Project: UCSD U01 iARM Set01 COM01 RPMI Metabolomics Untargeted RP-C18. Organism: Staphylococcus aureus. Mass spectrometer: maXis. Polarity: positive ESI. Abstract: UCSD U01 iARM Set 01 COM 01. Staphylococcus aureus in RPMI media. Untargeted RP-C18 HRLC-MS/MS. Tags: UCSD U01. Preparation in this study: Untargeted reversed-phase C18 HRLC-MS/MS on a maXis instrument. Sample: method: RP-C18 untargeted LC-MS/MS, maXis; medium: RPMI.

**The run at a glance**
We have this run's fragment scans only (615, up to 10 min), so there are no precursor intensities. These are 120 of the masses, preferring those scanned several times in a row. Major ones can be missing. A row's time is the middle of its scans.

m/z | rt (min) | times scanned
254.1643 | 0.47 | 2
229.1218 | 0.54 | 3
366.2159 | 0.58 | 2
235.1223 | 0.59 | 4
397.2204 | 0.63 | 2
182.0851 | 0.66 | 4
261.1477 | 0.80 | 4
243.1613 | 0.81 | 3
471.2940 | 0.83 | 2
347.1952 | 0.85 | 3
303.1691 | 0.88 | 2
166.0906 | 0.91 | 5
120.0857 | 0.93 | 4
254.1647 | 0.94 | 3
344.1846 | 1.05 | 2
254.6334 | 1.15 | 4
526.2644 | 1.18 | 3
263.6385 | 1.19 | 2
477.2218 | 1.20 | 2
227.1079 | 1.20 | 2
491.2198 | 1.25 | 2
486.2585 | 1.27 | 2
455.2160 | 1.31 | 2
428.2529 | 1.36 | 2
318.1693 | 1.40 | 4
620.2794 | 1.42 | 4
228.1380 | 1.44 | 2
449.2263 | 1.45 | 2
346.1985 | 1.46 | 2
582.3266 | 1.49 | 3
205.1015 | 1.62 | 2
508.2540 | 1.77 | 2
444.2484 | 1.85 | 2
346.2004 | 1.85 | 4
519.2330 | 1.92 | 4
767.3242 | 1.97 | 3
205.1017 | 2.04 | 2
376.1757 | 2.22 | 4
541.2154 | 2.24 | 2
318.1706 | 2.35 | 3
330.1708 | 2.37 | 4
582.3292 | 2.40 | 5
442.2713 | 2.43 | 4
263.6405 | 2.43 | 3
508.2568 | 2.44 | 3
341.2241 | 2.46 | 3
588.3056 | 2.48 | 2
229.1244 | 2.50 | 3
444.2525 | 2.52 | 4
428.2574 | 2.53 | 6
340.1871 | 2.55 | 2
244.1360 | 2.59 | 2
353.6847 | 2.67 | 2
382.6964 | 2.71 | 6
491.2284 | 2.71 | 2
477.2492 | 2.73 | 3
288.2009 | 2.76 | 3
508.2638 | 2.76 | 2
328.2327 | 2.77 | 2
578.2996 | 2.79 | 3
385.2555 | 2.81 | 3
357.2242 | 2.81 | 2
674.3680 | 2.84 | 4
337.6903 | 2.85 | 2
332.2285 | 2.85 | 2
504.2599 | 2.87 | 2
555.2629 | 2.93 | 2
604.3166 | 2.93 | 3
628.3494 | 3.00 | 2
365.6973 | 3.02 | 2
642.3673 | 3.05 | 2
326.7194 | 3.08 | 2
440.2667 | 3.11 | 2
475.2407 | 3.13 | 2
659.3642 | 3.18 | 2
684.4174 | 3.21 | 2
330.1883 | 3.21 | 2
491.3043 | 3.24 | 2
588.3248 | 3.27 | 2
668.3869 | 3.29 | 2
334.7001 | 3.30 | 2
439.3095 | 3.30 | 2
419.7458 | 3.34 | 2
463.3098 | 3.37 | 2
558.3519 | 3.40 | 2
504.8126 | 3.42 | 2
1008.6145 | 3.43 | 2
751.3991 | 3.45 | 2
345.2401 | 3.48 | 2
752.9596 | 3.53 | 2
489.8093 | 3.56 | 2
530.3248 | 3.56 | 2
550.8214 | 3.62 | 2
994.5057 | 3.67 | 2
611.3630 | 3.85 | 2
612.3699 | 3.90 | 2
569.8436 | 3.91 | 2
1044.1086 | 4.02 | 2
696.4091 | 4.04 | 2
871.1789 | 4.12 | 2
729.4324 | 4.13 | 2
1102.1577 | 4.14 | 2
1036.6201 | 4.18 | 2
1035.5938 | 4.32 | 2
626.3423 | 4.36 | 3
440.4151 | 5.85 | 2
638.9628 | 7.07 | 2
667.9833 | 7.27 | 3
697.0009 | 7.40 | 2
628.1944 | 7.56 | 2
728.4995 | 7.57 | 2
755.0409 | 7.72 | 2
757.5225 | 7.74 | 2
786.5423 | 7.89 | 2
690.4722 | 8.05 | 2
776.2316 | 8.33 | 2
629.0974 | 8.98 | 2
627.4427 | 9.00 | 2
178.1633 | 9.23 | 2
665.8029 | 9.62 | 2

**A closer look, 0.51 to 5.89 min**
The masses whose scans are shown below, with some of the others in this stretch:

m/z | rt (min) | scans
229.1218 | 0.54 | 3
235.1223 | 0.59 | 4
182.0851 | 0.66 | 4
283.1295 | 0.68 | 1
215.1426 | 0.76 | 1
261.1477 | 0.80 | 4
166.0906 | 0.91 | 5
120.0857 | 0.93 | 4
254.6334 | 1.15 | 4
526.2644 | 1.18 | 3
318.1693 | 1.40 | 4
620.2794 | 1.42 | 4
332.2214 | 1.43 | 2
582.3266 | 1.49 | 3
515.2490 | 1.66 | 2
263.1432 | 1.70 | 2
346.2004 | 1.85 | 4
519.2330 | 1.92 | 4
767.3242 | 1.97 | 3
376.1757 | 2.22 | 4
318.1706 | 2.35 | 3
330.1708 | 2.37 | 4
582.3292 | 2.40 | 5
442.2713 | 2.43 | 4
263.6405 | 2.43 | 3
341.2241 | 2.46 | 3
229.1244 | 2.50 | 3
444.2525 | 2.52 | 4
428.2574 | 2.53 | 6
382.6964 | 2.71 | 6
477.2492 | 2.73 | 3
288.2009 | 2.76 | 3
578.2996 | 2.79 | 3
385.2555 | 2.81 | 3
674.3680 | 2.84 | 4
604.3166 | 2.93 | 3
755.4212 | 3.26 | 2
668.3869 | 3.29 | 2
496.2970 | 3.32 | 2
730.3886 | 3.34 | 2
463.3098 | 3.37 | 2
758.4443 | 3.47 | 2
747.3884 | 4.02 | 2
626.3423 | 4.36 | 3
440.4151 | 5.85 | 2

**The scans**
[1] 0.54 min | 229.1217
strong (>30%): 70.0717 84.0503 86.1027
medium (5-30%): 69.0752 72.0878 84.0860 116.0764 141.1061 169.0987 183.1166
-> Neutral losses: CH2O2 to 183.1166, C2H4O2 to 169.0987. No formula scored well. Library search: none.

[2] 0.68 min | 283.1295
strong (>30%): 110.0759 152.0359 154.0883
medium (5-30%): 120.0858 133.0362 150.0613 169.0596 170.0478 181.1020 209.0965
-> Tentative composition C11H20N2NaO5+. This spectrum alone may not be enough to confirm it. Much of the strong signal is not assigned to this ion.

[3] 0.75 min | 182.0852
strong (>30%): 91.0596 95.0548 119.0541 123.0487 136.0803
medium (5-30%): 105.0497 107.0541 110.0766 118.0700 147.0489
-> Neutral losses: CH2O2 to 136.0803, CH2O2 + H2O to 118.0700, C2H5NO2 to 107.0541. No formula scored well. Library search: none.

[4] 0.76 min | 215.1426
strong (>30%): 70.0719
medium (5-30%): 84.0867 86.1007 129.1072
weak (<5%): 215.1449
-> Tentative composition C15H19O+. May be an in-source fragment. Much of the strong signal is not assigned to this ion.

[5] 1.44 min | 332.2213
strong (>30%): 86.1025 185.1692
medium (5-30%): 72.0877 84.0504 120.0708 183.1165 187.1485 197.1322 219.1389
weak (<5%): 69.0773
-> Tentative composition C15H30N3O5+. Much of the strong signal is not assigned to this ion.

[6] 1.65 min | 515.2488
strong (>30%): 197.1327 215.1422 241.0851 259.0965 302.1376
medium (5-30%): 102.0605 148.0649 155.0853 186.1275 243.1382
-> Tentative composition C21H35N6O9+. Confidence 0.53.
Annotated peaks: 155.0853 = C12H11+; 186.1275 = C13H16N+; 197.1327 = C15H17+; 215.1422 = C15H19O+

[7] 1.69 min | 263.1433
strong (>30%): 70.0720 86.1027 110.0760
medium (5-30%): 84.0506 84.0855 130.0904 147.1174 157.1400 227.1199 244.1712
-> Neutral losses: 2 H2O to 227.1199. No formula scored well. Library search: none.

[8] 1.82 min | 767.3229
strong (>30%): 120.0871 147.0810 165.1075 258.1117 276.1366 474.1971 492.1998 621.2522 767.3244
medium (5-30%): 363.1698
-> [M+H]+ of C32H46N8O14; a weak lead is NC(=O)CCC(NC(=O)C(CCC(=O)O)NC(=O)C(CCC(=O)O)NC(=O)C(CO)NC(=O)C(CCC(N)=O)NC(=O)C(N)Cc1ccccc1)C(=O)O or something close to it. Confidence 0.52. Class: Polypeptides.
Candidates for C32H46N8O14 [M+H]+, with the chance of each: NC(=O)CCC(NC(=O)C(CCC(=O)O)NC(=O)C(CCC(=O)O)NC(=O)C(CO)NC(=O)C(CCC(N)=O)NC(=O)C(N)Cc1ccccc1)C(=O)O: 36%; other: 64%
Annotated peaks: 147.0810 = C10H11O+; 767.3244 = precursor

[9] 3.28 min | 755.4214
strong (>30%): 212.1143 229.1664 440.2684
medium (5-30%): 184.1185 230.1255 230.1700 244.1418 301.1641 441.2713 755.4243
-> No formula scored well. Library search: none.

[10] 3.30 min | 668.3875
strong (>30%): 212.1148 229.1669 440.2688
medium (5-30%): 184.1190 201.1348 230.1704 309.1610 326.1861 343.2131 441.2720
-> No formula scored well. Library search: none.

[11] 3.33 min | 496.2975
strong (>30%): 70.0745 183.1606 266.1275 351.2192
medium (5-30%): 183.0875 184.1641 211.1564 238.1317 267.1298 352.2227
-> No formula scored well. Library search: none.

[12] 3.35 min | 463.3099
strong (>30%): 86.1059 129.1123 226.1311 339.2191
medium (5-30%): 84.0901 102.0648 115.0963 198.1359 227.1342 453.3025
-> No formula scored well. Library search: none.

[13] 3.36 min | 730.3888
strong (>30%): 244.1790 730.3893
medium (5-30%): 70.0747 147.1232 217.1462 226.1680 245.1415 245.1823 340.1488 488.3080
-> No formula scored well. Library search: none.

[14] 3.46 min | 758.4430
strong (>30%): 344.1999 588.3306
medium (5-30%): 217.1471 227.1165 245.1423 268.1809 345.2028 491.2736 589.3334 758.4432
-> Candidate ion formulas, none certain: C49H60NO6+, score 0.09. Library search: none.

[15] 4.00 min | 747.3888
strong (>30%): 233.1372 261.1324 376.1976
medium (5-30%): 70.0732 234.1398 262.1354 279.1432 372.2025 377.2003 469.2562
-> No formula scored well. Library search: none.

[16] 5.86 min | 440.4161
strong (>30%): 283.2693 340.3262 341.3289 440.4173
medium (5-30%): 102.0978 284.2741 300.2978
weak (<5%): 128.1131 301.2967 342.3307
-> Tentative composition C27H54NO3+. A better scan would help confirm this. Much of the strong signal is not assigned to this ion.

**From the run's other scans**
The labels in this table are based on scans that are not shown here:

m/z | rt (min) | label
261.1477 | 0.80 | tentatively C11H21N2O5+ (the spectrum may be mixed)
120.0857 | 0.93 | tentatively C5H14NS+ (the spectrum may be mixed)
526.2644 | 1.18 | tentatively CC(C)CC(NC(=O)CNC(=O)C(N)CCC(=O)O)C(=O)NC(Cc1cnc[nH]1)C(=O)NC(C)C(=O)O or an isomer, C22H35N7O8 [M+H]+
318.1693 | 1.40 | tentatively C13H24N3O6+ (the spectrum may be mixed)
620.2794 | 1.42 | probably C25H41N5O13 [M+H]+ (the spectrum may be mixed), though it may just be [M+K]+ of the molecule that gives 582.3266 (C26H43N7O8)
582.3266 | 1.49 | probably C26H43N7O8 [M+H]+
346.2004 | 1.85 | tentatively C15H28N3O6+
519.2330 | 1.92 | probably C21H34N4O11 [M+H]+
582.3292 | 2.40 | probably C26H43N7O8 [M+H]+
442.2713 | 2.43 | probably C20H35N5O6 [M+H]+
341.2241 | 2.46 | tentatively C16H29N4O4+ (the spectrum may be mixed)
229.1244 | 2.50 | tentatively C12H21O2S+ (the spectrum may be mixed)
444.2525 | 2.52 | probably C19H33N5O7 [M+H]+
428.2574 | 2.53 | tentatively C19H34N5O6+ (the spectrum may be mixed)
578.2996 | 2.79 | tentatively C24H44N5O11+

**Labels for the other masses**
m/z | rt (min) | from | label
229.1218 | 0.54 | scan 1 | unknown
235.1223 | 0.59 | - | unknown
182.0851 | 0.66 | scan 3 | unknown
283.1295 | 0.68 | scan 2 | tentatively C11H20N2NaO5+ (the spectrum may be mixed)
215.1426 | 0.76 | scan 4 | tentatively C15H19O+ (the spectrum may be mixed)
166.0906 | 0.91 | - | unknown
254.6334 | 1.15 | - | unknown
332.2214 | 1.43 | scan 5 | tentatively C15H30N3O5+ (the spectrum may be mixed)
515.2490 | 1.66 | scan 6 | tentatively C21H35N6O9+
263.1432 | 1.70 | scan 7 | unknown
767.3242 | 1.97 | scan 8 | tentatively NC(=O)CCC(NC(=O)C(CCC(=O)O)NC(=O)C(CCC(=O)O)NC(=O)C(CO)NC(=O)C(CCC(N)=O)NC(=O)C(N)Cc1ccccc1)C(=O)O or an isomer, C32H46N8O14 [M+H]+
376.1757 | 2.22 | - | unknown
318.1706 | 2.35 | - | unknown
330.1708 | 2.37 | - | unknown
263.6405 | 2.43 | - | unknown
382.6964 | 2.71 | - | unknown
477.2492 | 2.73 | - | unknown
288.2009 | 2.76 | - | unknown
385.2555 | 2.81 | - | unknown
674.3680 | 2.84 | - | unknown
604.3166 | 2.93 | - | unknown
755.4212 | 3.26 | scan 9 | unknown
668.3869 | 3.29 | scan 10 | unknown
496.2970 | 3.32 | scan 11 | unknown
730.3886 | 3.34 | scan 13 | unknown
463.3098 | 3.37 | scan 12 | unknown
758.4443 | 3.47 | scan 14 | unknown
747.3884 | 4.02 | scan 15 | unknown
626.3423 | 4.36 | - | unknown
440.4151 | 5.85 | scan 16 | tentatively C27H54NO3+ (the spectrum may be mixed)